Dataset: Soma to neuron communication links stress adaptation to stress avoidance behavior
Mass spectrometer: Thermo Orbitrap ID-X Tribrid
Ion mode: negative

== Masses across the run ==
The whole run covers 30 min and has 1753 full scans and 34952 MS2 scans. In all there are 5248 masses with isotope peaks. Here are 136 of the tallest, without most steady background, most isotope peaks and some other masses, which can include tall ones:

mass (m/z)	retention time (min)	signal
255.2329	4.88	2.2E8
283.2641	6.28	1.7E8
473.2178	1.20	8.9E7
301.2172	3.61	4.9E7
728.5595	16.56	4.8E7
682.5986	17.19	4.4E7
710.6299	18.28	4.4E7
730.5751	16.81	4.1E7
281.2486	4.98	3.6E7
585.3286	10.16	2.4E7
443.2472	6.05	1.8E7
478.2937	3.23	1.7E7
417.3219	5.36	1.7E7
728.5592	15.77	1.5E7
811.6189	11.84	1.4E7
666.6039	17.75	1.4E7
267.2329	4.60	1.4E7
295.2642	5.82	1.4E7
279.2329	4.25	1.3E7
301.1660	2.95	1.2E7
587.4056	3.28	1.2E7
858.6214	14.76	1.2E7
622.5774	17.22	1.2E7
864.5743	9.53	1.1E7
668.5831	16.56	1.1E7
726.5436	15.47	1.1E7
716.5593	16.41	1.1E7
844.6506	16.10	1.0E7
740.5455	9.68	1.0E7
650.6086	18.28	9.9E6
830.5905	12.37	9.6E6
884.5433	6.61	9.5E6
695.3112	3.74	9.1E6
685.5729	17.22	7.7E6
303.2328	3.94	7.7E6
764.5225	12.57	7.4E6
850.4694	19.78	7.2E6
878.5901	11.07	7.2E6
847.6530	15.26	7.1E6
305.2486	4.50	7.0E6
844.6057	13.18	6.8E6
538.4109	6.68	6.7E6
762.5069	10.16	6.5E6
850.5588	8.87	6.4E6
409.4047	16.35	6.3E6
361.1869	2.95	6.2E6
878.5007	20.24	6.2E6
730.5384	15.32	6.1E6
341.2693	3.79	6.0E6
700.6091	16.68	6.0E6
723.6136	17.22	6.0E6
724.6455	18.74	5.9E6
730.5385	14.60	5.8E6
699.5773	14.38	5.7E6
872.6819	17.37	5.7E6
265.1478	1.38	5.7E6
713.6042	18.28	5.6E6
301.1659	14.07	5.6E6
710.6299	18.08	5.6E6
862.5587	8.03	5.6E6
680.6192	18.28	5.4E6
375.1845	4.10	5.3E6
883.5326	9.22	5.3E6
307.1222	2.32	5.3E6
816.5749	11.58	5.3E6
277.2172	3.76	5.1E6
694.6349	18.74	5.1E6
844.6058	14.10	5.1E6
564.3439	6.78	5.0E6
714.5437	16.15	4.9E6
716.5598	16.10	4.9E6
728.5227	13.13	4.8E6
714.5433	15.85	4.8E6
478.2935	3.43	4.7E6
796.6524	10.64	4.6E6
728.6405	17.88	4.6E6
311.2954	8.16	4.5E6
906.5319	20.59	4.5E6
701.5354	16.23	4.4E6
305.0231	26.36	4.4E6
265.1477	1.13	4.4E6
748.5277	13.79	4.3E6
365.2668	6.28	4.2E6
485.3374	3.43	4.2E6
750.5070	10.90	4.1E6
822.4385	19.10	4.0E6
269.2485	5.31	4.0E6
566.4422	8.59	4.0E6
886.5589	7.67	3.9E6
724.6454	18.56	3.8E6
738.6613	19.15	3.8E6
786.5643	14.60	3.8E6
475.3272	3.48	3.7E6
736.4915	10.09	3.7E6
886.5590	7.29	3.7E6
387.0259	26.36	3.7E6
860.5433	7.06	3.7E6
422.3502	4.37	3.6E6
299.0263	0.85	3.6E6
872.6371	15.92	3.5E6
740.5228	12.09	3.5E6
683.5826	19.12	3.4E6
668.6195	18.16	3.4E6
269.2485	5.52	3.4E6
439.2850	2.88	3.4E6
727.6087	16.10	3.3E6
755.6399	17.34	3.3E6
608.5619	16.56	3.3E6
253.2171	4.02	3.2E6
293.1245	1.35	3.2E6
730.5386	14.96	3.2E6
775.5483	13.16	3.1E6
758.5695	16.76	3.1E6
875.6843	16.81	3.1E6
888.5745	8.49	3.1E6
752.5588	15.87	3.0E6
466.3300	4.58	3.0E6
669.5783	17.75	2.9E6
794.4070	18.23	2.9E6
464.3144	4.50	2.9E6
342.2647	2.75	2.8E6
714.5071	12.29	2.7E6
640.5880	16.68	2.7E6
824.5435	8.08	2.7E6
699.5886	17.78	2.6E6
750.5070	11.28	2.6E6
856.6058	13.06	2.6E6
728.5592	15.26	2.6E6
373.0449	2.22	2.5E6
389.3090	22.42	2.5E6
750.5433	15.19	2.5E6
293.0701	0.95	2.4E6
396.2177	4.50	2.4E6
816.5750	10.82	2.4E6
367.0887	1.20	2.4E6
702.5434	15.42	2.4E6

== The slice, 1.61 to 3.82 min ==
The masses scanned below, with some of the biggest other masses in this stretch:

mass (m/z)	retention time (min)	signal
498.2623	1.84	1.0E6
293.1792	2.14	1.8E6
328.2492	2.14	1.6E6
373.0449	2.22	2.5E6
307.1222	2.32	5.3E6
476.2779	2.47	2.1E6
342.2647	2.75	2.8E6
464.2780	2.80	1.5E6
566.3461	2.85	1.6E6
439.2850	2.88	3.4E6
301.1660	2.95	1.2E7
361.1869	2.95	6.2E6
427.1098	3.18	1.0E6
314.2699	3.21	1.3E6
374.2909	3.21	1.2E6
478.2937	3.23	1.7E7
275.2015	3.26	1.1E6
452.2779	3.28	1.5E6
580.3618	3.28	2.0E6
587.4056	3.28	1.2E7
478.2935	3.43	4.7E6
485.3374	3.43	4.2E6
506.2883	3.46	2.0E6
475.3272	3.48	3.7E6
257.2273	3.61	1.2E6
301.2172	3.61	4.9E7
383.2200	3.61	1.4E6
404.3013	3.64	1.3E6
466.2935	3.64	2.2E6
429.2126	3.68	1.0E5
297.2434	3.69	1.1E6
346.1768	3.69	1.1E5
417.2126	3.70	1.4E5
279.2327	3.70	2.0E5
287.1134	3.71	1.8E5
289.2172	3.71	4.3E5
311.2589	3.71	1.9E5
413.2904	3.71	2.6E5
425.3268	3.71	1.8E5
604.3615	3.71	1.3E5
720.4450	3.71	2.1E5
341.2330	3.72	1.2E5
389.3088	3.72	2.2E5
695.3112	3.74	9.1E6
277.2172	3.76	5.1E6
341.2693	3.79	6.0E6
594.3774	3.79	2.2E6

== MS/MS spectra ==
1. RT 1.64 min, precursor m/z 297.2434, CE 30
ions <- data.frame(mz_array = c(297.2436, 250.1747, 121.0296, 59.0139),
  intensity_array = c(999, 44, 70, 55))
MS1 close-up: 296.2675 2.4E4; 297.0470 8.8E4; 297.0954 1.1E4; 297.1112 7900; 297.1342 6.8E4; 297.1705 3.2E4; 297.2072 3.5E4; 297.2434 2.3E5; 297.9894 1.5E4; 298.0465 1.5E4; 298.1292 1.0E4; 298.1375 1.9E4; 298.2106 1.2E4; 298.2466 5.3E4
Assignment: Tentative composition C18H33O3-. The spectrum may be mixed.

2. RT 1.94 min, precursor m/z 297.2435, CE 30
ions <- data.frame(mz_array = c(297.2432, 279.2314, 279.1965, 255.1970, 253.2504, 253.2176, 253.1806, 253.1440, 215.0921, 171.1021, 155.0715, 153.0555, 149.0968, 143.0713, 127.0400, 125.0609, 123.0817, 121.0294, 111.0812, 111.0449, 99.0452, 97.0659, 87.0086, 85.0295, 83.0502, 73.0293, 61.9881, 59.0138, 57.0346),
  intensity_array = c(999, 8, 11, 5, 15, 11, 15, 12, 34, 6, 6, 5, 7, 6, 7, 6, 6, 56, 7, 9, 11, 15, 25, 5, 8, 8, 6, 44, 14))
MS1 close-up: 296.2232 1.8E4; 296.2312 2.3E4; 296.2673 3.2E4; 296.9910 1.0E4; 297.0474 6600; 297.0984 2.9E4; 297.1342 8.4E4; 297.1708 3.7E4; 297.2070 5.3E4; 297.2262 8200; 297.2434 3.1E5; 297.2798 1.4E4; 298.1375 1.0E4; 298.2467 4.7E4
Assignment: The ion is C18H33O3-.
Fragment ions:
- 297.2432 = precursor
- 255.1970 = C15H27O3- (loss of C3H6)
- 253.2176 = C16H29O2- (loss of C2H4O)
- 253.1806 = C15H25O3- (loss of C3H8)
- 171.1021 = C9H15O3- (loss of C9H18)
- 155.0715 = C8H11O3- (loss of C10H22)
- 149.0968 = C10H13O-
- 143.0713 = C7H11O3- (loss of C11H22)
- 127.0400 = C6H7O3- (loss of C12H26)
- 125.0609 = C7H9O2- (loss of C11H24O)
- 123.0817 = C8H11O- (loss of C10H22O2)
- 111.0812 = C7H11O- (loss of C11H22O2)
- 111.0449 = C6H7O2- (loss of C12H26O)
- 99.0452 = C5H7O2- (loss of C13H26O)
- 97.0659 = C6H9O-
- 87.0086 = C3H3O3-
- 85.0295 = C4H5O2-
- 83.0502 = C5H7O-
- 73.0293 = C3H5O2-
- 59.0138 = C2H3O2-
- 57.0346 = C3H5O-

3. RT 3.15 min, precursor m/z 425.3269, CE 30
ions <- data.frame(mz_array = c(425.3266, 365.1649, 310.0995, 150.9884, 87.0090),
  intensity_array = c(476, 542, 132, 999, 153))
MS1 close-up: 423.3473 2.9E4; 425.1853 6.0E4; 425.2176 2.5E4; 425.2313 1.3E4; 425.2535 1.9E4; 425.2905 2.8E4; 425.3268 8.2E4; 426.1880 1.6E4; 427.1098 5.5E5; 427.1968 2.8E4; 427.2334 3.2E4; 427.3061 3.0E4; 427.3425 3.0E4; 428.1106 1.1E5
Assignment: The ion is C25H45O5-. A better scan would help confirm this. Much of the strong signal is not assigned to this ion. The spectrum may be mixed.

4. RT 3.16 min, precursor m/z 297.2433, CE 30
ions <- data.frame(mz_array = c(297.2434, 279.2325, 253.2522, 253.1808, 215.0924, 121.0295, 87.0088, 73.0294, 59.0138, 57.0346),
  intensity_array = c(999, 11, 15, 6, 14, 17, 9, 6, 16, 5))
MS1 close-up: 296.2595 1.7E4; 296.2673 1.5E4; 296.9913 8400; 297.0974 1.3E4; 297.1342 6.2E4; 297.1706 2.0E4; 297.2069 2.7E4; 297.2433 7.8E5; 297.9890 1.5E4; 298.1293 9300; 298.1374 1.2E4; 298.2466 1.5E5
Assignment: Likely formula C18H34O3 ([M-H]-, ion C18H33O3-).
Fragment ions:
- 297.2434 = precursor
- 279.2325 = C18H31O2- (loss of H2O)
- 253.1808 = C15H25O3- (loss of C3H8)
- 87.0088 = C3H3O3-
- 73.0294 = C3H5O2-
- 59.0138 = C2H3O2-
- 57.0346 = C3H5O-

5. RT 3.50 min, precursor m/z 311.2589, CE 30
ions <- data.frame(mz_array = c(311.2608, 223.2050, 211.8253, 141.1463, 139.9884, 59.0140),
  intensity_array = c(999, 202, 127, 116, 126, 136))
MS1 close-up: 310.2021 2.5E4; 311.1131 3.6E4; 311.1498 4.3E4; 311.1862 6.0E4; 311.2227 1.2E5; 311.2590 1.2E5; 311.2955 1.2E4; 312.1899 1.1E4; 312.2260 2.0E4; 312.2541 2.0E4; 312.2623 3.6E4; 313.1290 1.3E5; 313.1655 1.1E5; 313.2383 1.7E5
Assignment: Tentative composition C19H35O3-. The spectrum may be mixed.

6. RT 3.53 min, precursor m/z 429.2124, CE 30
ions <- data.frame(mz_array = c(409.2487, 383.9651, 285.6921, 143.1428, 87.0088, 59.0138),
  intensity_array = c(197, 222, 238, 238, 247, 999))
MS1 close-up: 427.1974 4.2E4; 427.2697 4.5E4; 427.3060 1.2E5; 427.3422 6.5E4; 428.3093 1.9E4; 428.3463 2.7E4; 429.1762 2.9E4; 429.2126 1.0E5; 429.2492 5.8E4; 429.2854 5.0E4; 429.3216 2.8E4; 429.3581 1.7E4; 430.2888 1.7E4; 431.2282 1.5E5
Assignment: Tentative composition C21H33O9-. A better scan would help confirm this. The spectrum may be mixed.
Fragment ions:
- 87.0088 = C3H3O3-
- 59.0138 = C2H3O2-

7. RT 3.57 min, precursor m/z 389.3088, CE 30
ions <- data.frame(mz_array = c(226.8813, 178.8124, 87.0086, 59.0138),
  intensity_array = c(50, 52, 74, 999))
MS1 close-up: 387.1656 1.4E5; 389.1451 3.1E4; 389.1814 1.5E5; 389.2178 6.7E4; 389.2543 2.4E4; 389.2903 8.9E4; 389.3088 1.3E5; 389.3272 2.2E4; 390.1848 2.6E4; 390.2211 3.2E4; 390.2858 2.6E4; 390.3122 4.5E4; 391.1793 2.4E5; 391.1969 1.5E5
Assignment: The ion is C21H42NO5-. What was isolated is the M+1 isotope of that ion. The spectrum may be mixed.

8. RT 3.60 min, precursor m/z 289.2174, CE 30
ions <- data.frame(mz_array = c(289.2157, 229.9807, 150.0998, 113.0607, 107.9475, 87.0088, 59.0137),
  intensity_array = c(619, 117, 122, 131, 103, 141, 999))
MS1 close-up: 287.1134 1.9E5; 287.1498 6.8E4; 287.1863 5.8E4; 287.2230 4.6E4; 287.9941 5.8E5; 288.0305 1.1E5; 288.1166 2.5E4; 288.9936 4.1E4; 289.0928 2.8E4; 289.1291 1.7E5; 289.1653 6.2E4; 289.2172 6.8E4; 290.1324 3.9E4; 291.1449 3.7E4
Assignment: The ion is C19H29O2-. A better scan would help confirm this. The spectrum may be mixed.
Fragment ions:
- 289.2157 = precursor
- 113.0607 = C6H9O2- (loss of C13H20)
- 59.0137 = C2H3O2-

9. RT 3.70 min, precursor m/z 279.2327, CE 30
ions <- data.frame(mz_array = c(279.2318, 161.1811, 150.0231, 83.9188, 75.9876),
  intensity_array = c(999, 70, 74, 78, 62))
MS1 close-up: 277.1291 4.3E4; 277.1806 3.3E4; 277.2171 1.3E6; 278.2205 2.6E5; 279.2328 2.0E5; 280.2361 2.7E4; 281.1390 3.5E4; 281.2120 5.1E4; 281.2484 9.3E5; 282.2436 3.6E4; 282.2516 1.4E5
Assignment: Tentative composition C18H31O2-. Another ion of the same compound would help confirm this.

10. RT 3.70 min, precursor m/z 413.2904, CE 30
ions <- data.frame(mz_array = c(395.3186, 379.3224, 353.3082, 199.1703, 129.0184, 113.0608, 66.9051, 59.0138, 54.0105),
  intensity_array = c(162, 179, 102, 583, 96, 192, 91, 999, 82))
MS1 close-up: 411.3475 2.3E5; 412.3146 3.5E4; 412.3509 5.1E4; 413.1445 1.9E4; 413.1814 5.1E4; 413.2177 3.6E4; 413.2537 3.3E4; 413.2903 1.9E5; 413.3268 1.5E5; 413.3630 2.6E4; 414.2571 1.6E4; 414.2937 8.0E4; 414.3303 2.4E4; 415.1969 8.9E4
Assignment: Tentative composition C23H41O6-. A better scan would help confirm this. The spectrum may be mixed.
Fragment ions:
- 199.1703 = C12H23O2-
- 129.0184 = C5H5O4-
- 113.0608 = C6H9O2-
- 59.0138 = C2H3O2-

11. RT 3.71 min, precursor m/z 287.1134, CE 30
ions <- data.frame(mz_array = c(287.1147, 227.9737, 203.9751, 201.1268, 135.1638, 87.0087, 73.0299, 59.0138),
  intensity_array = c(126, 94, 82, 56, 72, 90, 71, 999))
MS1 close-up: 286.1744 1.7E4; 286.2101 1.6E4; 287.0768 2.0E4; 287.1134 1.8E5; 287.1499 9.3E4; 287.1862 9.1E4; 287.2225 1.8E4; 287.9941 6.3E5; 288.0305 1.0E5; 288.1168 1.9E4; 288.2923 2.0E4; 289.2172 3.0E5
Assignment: Tentative composition C13H19O7-. The spectrum may be mixed.
Fragment ions:
- 287.1147 = precursor
- 87.0087 = C3H3O3-
- 73.0299 = C3H5O2-
- 59.0138 = C2H3O2-

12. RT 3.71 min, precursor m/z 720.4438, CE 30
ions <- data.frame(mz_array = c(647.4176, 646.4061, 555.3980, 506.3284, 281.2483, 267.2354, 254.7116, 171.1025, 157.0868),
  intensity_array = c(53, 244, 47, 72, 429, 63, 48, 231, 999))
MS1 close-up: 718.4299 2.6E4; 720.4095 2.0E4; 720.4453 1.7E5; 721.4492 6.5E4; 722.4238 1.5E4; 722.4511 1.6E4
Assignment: A weak lead: PC 26:2;O, C34H64NO9P, [M+CH3COO]-.
Fragment ions:
- 555.3980 = C35H56O3P-
- 281.2483 = C18H33O2-
- 171.1025 = C9H15O3-
- 157.0868 = C8H13O3-

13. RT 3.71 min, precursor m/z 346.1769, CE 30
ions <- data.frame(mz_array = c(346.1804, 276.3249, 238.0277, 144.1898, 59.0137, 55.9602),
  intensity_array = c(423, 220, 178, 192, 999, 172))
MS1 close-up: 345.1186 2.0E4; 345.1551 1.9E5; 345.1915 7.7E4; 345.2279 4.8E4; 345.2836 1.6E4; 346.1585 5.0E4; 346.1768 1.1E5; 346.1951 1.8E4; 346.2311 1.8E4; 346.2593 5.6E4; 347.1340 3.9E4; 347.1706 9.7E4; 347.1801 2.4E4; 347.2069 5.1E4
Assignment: Tentative composition C18H24N3O4-. A better scan would help confirm this. The spectrum may be mixed.
Fragment ions:
- 346.1804 = precursor
- 59.0137 = C2H3O2-

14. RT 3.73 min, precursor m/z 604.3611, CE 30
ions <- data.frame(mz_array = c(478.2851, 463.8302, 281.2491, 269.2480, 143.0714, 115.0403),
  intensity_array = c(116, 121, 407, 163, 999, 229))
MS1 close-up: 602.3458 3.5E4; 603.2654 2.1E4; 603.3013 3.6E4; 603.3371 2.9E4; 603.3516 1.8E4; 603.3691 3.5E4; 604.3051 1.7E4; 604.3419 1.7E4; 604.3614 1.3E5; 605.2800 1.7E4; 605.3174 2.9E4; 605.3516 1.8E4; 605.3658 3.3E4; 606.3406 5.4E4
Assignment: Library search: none. Ranked ion formulas (unconfirmed): C30H55NO9P-, score 0.88. If right, neutral C30H56NO9P, [M-H]-. Under C30H55NO9P-: assigned product ions: 281.2491 C18H33O2-, 269.2480 C17H33O2-, 143.0714 C7H11O3-, 115.0403 C5H7O3-.

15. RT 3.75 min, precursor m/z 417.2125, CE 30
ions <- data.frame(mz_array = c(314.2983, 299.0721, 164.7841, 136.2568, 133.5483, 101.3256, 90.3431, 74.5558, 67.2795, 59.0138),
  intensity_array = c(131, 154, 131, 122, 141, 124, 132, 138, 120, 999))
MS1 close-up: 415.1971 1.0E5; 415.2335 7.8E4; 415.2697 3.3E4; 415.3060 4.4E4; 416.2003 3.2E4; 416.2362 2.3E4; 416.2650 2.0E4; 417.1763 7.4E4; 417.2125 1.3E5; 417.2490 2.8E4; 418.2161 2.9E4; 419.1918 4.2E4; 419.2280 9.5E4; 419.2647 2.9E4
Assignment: Tentative composition C20H33O9-. Much of the strong signal is not assigned to this ion.

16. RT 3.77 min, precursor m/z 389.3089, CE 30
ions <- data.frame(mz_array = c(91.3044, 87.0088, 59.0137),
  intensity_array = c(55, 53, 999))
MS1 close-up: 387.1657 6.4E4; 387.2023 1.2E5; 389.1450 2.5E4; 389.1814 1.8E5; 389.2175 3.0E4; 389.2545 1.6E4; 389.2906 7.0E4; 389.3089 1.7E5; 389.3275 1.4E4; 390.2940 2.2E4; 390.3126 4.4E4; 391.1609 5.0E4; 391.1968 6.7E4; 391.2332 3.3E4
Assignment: The ion is C21H42NO5-. What was isolated is the M+1 isotope of that ion. The spectrum may be mixed.

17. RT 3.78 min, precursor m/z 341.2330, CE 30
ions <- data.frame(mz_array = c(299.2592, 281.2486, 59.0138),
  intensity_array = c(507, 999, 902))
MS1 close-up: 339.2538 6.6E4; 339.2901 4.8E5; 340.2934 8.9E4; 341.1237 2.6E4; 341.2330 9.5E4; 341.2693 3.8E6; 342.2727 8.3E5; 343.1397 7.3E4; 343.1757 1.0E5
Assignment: Tentative composition C19H33O5-. A better scan would help confirm this. The spectrum may be mixed.
Fragment ions:
- 59.0138 = C2H3O2-

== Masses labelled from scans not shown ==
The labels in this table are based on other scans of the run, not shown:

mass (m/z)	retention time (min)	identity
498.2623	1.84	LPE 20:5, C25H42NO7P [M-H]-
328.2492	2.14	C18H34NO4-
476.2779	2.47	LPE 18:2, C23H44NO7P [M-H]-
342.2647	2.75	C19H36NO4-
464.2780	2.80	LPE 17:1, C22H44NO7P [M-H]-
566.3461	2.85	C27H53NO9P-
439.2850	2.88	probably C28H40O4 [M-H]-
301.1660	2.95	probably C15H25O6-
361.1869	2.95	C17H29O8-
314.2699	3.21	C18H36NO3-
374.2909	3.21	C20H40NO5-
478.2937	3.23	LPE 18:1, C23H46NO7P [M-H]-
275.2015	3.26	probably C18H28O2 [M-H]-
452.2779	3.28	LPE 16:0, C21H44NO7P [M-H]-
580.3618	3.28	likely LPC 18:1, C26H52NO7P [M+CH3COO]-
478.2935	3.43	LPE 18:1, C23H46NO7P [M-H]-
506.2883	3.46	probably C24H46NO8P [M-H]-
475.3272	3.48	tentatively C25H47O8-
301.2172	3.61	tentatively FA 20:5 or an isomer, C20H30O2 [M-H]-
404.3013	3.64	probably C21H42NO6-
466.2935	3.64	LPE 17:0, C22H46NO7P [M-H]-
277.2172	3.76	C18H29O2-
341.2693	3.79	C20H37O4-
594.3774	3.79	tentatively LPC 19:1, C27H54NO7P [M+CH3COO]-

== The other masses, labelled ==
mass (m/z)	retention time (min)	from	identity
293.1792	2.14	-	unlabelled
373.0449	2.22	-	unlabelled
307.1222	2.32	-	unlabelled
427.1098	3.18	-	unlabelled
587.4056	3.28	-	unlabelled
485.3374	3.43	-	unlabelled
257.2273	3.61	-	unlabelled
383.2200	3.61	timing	probably [M-H+CH3COONa]- of the molecule that gives 301.2172 (tentatively FA 20:5 or an isomer)
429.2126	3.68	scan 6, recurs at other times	tentatively C21H33O9- (the spectrum may be mixed) (perhaps background, or a peak's tail)
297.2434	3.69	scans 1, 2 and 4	probably C18H34O3 [M-H]-
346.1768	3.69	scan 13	tentatively C18H24N3O4- (the spectrum may be mixed)
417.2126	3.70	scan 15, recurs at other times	tentatively C20H33O9- (the spectrum may be mixed) (perhaps background, or a peak's tail)
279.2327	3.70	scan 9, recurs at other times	tentatively C18H31O2- (perhaps background, or a peak's tail)
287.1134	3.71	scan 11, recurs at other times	tentatively C13H19O7- (the spectrum may be mixed) (perhaps background, or a peak's tail)
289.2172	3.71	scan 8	probably C19H29O2- (the spectrum may be mixed)
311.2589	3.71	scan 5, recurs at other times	tentatively C19H35O3- (the spectrum may be mixed) (perhaps background, or a peak's tail)
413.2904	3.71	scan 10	tentatively C23H41O6- (the spectrum may be mixed)
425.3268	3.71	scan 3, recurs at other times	probably C25H45O5- (the spectrum may be mixed) (perhaps background, or a peak's tail)
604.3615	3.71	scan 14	unlabelled
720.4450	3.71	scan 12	tentatively PC 26:2;O, C34H64NO9P [M+CH3COO]-
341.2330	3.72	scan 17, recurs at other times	tentatively C19H33O5- (the spectrum may be mixed) (perhaps background, or a peak's tail)
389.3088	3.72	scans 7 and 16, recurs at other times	perhaps an isotope peak of C21H42NO5- (perhaps background, or a peak's tail)
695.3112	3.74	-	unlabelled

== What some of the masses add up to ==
- At 3.61 min, 2 masses probably come from one molecule, tentatively FA 20:5 or an isomer (C20H30O2): 301.2172 [M-H]- and 383.2200 [M-H+CH3COONa]-.